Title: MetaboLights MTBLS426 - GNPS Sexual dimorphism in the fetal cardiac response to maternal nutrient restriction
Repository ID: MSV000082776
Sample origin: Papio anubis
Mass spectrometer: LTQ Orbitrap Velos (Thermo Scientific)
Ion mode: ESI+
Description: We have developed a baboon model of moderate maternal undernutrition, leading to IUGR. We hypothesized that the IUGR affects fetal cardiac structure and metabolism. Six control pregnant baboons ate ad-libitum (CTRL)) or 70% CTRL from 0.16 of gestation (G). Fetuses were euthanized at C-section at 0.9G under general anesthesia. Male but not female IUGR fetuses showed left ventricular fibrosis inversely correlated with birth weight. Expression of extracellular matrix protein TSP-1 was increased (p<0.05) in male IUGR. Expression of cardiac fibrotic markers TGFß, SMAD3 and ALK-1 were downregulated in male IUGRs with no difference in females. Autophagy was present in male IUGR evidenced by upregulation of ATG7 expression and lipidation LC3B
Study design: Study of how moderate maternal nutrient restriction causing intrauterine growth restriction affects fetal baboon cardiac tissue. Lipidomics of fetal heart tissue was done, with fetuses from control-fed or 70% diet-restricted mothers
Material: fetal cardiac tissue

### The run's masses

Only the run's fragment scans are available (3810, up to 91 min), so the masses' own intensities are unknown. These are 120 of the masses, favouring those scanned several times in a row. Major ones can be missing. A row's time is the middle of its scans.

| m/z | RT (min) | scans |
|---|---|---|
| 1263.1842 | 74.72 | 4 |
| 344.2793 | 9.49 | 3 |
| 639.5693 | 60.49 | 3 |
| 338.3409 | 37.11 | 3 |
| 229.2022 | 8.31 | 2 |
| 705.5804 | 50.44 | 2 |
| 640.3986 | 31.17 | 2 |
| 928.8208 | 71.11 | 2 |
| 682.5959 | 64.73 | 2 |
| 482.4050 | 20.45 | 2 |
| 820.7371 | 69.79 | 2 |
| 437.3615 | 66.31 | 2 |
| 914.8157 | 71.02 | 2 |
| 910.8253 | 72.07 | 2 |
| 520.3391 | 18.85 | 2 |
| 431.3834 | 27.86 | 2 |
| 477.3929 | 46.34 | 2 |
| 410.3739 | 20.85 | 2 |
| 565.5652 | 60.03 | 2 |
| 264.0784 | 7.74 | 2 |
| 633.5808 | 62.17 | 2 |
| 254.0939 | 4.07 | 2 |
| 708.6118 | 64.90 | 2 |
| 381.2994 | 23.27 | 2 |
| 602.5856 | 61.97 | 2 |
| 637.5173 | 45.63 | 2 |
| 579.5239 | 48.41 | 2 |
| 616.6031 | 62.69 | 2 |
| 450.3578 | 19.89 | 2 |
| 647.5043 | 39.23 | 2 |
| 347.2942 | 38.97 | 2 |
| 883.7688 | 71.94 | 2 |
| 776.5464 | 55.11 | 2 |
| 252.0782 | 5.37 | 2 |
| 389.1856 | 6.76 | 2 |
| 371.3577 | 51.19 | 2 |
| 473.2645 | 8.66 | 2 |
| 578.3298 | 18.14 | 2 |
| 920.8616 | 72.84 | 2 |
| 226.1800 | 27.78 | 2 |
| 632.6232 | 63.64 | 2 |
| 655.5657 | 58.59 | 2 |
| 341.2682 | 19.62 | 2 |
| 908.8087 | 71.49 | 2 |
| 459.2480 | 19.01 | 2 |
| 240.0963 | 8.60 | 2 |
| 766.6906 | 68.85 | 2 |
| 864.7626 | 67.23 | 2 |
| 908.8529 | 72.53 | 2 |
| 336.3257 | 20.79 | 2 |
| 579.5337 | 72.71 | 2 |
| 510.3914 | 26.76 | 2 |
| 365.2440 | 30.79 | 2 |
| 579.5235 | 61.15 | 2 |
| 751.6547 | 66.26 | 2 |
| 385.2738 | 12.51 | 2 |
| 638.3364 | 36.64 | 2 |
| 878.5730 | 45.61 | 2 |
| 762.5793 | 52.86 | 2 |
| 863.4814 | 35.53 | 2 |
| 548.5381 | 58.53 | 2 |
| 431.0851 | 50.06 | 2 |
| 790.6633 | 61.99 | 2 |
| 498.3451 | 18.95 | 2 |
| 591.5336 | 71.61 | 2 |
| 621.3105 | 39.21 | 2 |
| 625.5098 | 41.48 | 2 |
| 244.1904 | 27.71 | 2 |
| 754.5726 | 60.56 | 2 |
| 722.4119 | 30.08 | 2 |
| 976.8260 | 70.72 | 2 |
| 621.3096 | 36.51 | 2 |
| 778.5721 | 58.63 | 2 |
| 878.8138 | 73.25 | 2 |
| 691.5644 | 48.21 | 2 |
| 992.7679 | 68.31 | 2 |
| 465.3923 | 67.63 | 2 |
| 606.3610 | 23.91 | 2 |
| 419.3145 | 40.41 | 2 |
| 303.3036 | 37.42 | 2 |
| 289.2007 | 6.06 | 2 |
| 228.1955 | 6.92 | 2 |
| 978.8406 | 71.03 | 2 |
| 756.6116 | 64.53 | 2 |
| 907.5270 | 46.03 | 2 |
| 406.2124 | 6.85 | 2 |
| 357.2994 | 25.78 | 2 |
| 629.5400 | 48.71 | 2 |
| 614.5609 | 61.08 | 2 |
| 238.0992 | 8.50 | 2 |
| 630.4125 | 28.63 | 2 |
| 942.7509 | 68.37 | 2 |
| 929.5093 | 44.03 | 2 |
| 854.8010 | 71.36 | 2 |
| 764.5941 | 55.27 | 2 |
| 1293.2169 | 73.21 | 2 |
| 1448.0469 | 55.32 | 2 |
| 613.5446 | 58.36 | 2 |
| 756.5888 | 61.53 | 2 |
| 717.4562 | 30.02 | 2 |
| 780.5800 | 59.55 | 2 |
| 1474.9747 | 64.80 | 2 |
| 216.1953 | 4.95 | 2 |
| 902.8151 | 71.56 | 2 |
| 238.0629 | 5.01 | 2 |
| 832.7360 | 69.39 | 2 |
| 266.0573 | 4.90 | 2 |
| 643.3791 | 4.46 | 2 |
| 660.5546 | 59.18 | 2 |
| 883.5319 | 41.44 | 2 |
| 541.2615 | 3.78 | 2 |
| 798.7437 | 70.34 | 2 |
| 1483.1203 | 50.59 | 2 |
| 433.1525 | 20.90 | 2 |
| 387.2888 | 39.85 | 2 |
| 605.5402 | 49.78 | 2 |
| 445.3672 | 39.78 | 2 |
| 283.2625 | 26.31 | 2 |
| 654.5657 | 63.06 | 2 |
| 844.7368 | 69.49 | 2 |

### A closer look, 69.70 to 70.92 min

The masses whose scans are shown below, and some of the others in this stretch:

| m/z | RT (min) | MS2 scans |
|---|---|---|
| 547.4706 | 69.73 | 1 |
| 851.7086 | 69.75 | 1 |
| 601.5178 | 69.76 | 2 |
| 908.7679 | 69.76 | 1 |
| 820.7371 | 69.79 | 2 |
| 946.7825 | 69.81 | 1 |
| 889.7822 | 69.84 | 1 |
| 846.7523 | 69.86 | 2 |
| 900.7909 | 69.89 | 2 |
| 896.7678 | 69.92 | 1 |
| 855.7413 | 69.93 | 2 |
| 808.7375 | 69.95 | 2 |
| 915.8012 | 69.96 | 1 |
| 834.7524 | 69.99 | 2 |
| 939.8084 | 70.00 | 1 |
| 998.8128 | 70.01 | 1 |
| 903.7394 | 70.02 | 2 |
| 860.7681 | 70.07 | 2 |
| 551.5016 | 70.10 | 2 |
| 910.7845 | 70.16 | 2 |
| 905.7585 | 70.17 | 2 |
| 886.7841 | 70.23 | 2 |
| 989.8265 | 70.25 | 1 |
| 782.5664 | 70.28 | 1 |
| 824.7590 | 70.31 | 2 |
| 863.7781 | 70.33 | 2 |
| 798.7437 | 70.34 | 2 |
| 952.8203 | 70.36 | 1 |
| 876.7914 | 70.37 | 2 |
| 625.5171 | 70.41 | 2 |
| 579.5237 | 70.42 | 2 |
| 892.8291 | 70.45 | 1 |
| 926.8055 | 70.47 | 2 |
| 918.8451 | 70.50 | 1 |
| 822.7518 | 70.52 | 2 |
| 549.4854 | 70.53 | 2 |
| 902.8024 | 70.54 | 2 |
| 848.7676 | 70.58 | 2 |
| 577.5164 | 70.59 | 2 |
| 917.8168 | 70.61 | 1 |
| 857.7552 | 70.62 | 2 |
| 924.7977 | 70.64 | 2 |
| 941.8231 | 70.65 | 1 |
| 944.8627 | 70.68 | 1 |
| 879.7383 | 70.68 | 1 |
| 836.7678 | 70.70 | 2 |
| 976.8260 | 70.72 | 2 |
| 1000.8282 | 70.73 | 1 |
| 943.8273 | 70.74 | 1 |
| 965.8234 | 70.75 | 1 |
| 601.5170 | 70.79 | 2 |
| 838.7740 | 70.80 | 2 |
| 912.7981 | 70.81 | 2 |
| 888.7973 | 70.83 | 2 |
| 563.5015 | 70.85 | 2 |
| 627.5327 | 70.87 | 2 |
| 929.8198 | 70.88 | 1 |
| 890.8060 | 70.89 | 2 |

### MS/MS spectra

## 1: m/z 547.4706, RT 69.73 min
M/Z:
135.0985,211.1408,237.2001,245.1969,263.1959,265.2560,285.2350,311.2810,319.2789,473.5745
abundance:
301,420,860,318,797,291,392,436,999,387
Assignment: Composition C35H63O4+; not identified further. This scan alone may not settle the call. Much of the strong signal is not assigned to this ion.

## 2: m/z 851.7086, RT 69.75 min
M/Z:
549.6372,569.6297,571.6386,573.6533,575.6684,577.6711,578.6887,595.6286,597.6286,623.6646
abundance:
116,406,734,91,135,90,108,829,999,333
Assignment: Composition C53H96NaO6+; not identified further. This scan alone may not settle the call.

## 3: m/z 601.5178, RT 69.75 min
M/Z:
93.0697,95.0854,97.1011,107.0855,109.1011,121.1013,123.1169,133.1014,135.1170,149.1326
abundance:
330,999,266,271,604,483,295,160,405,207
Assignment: Ion C39H69O4+, likely [M+H-H2O]+ of C39H70O5; structure open.
Fragment ions: 149.1326 = C11H17+; 135.1170 = C10H15+; 133.1014 = C10H13+; 123.1169 = C9H15+; 121.1013 = C9H13+; 109.1011 = C8H13+; 107.0855 = C8H11+; 97.1011 = C7H13+; 95.0854 = C7H11+; 93.0697 = C7H9+

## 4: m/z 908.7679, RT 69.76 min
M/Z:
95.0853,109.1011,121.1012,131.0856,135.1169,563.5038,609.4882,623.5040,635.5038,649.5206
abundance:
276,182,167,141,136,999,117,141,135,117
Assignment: [M+NH4]+ of TG 55:7, C58H98O6 (rule-based lipid annotation).
Fragment ions: 649.5206 = C43H69O4+; 635.5038 = C42H67O4+; 623.5040 = C41H67O4+; 609.4882 = C40H65O4+; 563.5038 = C36H67O4+; 135.1169 = C10H15+; 131.0856 = C10H11+; 121.1012 = C9H13+; 109.1011 = C8H13+; 95.0853 = C7H11+

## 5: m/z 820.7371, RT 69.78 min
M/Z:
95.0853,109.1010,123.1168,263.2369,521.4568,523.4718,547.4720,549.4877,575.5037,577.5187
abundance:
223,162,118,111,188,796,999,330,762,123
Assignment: [M+NH4]+ of TG 48:2, C51H94O6 (rule-based lipid annotation). Sum composition; the individual chains are not resolved.
Fragment ions: 577.5187 = C37H69O4+; 575.5037 = C37H67O4+; 549.4877 = C35H65O4+; 547.4720 = C35H63O4+; 523.4718 = C33H63O4+; 521.4568 = C33H61O4+; 263.2369 = C18H31O+; 123.1168 = C9H15+; 109.1010 = C8H13+; 95.0853 = C7H11+

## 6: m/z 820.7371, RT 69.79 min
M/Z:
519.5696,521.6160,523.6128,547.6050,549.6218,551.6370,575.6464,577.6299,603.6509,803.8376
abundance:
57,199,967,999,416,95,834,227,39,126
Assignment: Tentative composition C51H98NO6+.
Fragment ions: 577.6299 = C40H81O+; 575.6464 = C41H83+

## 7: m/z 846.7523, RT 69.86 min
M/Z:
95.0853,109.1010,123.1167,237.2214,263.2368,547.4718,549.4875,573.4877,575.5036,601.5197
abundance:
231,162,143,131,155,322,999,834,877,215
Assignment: Lipid: TG 50:3 (C53H96O6, [M+NH4]+).
Fragment ions: 601.5197 = C39H69O4+; 575.5036 = C37H67O4+; 573.4877 = C37H65O4+; 549.4875 = C35H65O4+; 547.4718 = C35H63O4+; 263.2368 = C18H31O+; 237.2214 = C16H29O+; 123.1167 = C9H15+; 109.1010 = C8H13+; 95.0853 = C7H11+

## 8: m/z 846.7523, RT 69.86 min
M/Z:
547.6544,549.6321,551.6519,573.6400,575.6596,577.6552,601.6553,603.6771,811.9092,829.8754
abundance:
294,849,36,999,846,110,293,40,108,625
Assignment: Tentative composition C53H100NO6+.

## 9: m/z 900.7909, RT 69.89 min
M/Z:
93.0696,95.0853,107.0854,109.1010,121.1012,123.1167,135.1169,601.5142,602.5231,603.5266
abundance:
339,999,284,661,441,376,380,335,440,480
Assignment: Tentative composition C57H104NO6+.

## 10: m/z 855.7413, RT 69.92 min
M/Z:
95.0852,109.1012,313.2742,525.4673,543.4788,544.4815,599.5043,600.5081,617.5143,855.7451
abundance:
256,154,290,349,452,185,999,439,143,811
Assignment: Ion C55H99O6+, likely [M+H]+ of C55H98O6; structure open.
Fragment ions: 855.7451 = C55H99O6+ precursor; 617.5143 = C39H69O5+; 599.5043 = C39H67O4+; 543.4788 = C36H63O3+; 525.4673 = C36H61O2+; 313.2742 = C19H37O3+; 109.1012 = C8H13+; 95.0852 = C7H11+

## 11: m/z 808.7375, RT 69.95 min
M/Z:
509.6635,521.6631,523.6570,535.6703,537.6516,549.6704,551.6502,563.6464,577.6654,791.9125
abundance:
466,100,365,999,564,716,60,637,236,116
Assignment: Tentative composition C50H98NO6+.

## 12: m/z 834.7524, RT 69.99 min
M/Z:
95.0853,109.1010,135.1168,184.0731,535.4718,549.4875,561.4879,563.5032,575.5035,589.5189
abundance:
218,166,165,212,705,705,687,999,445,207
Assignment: [M+NH4]+ of TG 49:2, C52H96O6 (rule-based lipid annotation). Only the total of carbons and double bonds is known.
Fragment ions: 589.5189 = C38H69O4+; 575.5035 = C37H67O4+; 563.5032 = C36H67O4+; 561.4879 = C36H65O4+; 549.4875 = C35H65O4+; 535.4718 = C34H63O4+; 135.1168 = C10H15+; 109.1010 = C8H13+; 95.0853 = C7H11+

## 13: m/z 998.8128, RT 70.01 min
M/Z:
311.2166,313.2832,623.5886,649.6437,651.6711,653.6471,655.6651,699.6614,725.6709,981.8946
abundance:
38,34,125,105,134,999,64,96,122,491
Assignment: Tentative composition C65H108NO6+.
Fragment ions: 725.6709 = C48H87NO3+•; 699.6614 = C47H87O3+

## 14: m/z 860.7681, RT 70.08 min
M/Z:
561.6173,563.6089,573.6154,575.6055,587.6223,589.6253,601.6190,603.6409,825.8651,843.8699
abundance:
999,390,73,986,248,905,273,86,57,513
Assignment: Tentative composition C54H102NO6+.

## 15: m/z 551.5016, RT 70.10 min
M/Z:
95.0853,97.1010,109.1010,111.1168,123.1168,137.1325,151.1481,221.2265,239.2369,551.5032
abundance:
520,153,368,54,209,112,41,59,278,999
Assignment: Composition C35H67O4+; not identified further.
Fragment ions: 551.5032 = C35H67O4+ precursor; 239.2369 = C16H31O+; 221.2265 = C16H29+; 151.1481 = C11H19+; 137.1325 = C10H17+; 123.1168 = C9H15+; 111.1168 = C8H15+; 109.1010 = C8H13+; 97.1010 = C7H13+; 95.0853 = C7H11+

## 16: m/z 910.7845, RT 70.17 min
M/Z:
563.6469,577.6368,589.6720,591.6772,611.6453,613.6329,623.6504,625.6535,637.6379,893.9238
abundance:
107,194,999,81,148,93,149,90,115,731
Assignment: Tentative composition C58H104NO6+.

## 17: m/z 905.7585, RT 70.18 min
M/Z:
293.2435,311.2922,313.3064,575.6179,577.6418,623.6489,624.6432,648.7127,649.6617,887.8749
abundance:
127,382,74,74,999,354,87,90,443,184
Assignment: Tentative composition C59H101O6+.

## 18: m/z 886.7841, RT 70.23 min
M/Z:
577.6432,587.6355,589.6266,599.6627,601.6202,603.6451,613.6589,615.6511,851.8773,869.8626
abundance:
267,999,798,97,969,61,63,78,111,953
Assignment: Tentative composition C56H104NO6+.

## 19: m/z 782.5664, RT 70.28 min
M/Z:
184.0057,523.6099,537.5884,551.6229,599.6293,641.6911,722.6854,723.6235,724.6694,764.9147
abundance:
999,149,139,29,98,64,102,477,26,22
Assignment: Tentative composition C44H81NO8P+.

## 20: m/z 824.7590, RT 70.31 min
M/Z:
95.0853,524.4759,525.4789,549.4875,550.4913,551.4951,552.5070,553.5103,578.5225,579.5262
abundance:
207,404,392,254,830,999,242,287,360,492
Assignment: Tentative composition C51H100NO6+. What was isolated is the M+2 isotope of that ion.

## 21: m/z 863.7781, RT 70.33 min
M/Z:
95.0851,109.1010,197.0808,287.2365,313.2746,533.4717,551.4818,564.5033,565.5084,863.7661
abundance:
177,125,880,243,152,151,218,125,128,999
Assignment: Small ions: 109.1010 C8H13+, 95.0851 C7H11+. Formula: undetermined. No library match.

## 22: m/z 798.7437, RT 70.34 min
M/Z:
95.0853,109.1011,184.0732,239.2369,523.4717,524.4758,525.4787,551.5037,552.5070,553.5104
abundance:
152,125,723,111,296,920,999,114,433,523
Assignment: Small ions: 109.1011 C8H13+, 95.0853 C7H11+. Formula: undetermined. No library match.

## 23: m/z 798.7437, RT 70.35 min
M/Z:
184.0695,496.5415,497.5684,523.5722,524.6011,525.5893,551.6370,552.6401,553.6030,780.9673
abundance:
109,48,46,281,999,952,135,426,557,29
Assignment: Tentative composition C49H98NO6+. What was isolated is the M+2 isotope of that ion.

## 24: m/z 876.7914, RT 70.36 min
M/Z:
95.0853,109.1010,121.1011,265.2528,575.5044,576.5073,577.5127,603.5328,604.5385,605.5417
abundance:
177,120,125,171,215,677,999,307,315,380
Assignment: Tentative composition C55H104NO6+. What was isolated is the M+2 isotope of that ion.

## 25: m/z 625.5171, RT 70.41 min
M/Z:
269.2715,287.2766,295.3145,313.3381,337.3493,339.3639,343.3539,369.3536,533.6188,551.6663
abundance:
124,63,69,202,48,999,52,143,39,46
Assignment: Composition C41H69O4+; not identified further. This scan alone may not settle the call.

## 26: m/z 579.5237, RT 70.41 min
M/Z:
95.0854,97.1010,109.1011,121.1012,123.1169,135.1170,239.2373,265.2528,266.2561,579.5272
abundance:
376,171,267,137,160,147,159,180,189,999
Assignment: Small ions: 135.1170 C10H15+, 123.1169 C9H15+, 121.1012 C9H13+, 109.1011 C8H13+, 97.1010 C7H13+, 95.0854 C7H11+. Formula: undetermined. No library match.

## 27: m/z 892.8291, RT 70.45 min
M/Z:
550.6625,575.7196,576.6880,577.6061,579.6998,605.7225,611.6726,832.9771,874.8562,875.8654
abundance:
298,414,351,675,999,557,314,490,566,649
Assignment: Tentative composition C56H110NO6+.

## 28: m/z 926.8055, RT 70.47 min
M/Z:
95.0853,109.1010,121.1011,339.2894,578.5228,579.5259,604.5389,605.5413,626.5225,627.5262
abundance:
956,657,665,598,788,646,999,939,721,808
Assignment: Tentative composition C59H106NO6+.

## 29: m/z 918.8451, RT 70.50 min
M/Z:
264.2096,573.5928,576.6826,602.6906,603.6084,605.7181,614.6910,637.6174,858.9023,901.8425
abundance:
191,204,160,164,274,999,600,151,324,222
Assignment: Tentative composition C58H112NO6+.

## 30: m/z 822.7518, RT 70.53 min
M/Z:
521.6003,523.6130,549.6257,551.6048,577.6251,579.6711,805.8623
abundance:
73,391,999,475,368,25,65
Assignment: Composition C51H100NO6+; not identified further. This scan alone may not settle the call.

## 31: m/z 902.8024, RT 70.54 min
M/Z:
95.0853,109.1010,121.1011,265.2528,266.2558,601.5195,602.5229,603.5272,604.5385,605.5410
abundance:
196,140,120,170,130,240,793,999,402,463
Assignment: Small ions: 121.1011 C9H13+, 109.1010 C8H13+, 95.0853 C7H11+. Formula: undetermined. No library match.

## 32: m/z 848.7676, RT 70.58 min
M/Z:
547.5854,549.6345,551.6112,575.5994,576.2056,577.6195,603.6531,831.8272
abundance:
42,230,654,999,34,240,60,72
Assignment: Composition C53H102NO6+; not identified further. This scan alone may not settle the call.
Fragment ions: 551.6112 = C38H79O+; 549.6345 = C39H81+

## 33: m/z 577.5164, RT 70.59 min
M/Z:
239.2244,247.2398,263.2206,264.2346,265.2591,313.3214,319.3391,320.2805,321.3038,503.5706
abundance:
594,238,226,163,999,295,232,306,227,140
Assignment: Composition C37H69O4+; not identified further. This scan alone may not settle the call. Much of the strong signal is not assigned to this ion.

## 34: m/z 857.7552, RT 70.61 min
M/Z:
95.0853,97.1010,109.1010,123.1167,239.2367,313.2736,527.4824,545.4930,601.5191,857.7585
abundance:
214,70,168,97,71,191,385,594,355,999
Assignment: Ion C55H101O6+, likely [M+H]+ of C55H100O6; structure open.
Fragment ions: 857.7585 = C55H101O6+ precursor; 601.5191 = C39H69O4+; 545.4930 = C36H65O3+; 527.4824 = C36H63O2+; 313.2736 = C19H37O3+; 239.2367 = C16H31O+; 123.1167 = C9H15+; 109.1010 = C8H13+; 97.1010 = C7H13+; 95.0853 = C7H11+

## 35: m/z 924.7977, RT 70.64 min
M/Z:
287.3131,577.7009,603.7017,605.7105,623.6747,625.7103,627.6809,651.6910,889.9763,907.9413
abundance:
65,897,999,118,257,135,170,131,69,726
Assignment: Tentative composition C59H106NO6+. Much of the strong signal is not assigned to this ion.

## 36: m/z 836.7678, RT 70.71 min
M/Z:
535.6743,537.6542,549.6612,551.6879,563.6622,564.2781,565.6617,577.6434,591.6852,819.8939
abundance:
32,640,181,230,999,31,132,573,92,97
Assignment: Composition C52H102NO6+; not identified further. This scan alone may not settle the call.

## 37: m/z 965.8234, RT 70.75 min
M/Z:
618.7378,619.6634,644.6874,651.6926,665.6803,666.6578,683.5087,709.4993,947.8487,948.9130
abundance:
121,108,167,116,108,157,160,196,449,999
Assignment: Tentative composition C61H109N2O6+. This ion alone may not settle the call. Much of the strong signal is not assigned to this ion.

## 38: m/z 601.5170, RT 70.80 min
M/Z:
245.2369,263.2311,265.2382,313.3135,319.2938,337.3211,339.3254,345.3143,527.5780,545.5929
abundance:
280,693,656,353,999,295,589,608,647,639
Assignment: Tentative composition C39H69O4+. Much of the strong signal is not assigned to this ion.

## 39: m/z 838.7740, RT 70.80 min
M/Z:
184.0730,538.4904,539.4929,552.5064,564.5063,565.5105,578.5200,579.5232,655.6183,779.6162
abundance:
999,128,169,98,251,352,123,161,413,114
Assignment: Formula: undetermined. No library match.

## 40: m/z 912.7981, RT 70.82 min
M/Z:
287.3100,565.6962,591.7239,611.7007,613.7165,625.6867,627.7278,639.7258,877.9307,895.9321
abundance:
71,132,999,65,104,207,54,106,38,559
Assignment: Tentative composition C58H106NO6+. This scan alone may not settle the call.

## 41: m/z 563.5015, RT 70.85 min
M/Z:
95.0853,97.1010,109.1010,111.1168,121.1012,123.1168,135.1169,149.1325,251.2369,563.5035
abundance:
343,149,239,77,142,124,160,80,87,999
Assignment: Tentative composition C36H67O4+.
Fragment ions: 563.5035 = C36H67O4+ precursor; 251.2369 = C17H31O+; 149.1325 = C11H17+; 135.1169 = C10H15+; 123.1168 = C9H15+; 121.1012 = C9H13+; 111.1168 = C8H15+; 109.1010 = C8H13+; 97.1010 = C7H13+; 95.0853 = C7H11+

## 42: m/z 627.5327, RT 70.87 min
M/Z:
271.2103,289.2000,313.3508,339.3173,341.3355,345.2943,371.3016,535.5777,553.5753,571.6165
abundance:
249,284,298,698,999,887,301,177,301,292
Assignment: Composition C41H71O4+; not identified further. This scan alone may not settle the call. Much of the strong signal is not assigned to this ion.

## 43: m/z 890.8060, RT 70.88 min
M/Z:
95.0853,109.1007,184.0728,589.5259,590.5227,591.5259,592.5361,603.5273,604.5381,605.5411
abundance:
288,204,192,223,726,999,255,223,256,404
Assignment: Composition C56H106NO6+; not identified further. What was isolated is the M+2 isotope of that ion.

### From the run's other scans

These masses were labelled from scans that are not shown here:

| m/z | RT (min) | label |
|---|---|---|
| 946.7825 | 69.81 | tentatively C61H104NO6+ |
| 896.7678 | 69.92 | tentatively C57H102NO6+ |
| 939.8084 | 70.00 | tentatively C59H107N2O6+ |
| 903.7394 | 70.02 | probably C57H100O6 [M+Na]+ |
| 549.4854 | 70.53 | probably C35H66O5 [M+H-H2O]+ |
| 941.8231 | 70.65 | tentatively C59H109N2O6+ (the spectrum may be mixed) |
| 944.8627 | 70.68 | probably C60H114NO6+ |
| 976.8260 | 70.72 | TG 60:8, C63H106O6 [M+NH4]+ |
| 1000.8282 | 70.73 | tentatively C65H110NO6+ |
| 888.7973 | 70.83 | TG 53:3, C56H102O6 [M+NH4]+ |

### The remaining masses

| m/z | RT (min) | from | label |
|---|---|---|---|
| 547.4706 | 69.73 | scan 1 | probably C35H63O4+ (the spectrum may be mixed) |
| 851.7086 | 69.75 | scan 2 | probably C53H96NaO6+ |
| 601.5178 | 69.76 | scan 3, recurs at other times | probably C39H70O5 [M+H-H2O]+ (perhaps background, or a peak's tail) |
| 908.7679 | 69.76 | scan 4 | TG 55:7, C58H98O6 [M+NH4]+ |
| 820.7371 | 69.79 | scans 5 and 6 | TG 48:2, C51H94O6 [M+NH4]+ |
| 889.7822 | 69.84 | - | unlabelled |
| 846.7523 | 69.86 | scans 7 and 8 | TG 50:3, C53H96O6 [M+NH4]+ |
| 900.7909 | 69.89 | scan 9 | perhaps an isotope peak of C57H104NO6+ |
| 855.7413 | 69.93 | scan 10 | probably C55H98O6 [M+H]+ |
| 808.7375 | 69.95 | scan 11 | tentatively C50H98NO6+ |
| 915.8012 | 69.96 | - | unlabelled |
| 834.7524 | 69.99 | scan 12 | TG 49:2, C52H96O6 [M+NH4]+ |
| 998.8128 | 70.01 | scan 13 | tentatively C65H108NO6+ |
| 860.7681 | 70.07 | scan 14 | tentatively C54H102NO6+ |
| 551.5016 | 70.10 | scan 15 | C35H67O4+ |
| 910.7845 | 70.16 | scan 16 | tentatively C58H104NO6+ |
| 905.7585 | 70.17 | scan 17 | tentatively C59H101O6+ |
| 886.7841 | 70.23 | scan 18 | tentatively C56H104NO6+ |
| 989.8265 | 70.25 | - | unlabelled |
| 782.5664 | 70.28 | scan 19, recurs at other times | tentatively C44H81NO8P+ (perhaps background, or a peak's tail) |
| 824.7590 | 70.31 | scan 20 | perhaps an isotope peak of C51H100NO6+ |
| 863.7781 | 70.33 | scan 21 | unlabelled |
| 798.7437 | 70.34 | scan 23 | perhaps an isotope peak of C49H98NO6+ |
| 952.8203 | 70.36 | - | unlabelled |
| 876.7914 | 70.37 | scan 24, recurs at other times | perhaps an isotope peak of C55H104NO6+ (perhaps background, or a peak's tail) |
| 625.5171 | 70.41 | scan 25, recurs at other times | probably C41H69O4+ (perhaps background, or a peak's tail) |
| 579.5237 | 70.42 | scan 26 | unlabelled |
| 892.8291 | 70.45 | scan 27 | tentatively C56H110NO6+ |
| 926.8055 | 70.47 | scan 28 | perhaps an isotope peak of C59H106NO6+ |
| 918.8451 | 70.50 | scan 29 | tentatively C58H112NO6+ |
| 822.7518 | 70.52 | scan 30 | probably C51H100NO6+ |
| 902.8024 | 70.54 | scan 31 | unlabelled |
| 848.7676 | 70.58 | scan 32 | probably C53H102NO6+ |
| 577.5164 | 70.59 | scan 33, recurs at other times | probably C37H69O4+ (the spectrum may be mixed) (perhaps background, or a peak's tail) |
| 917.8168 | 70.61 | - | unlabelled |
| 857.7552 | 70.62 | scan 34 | probably C55H100O6 [M+H]+ |
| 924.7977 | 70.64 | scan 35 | tentatively C59H106NO6+ (the spectrum may be mixed) |
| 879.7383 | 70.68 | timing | probably [M+Na]+ of the molecule that gives 857.7552 (C55H100O6) |
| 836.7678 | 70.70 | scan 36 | probably C52H102NO6+ |
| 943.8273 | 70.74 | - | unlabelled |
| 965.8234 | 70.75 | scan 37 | tentatively C61H109N2O6+ (the spectrum may be mixed) |
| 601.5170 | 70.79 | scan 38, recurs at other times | tentatively C39H69O4+ (the spectrum may be mixed) (perhaps background, or a peak's tail) |
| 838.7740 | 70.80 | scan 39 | unlabelled |
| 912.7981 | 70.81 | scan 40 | tentatively C58H106NO6+ |
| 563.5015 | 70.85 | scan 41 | tentatively C36H67O4+ |
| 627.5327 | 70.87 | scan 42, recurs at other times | probably C41H71O4+ (the spectrum may be mixed) (perhaps background, or a peak's tail) |
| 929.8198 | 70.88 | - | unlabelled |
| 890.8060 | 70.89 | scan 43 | perhaps an isotope peak of C56H106NO6+ |

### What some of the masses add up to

- At 70.62 min, 2 masses probably come from one molecule, C55H100O6: 857.7552 [M+H]+ and 879.7383 [M+Na]+.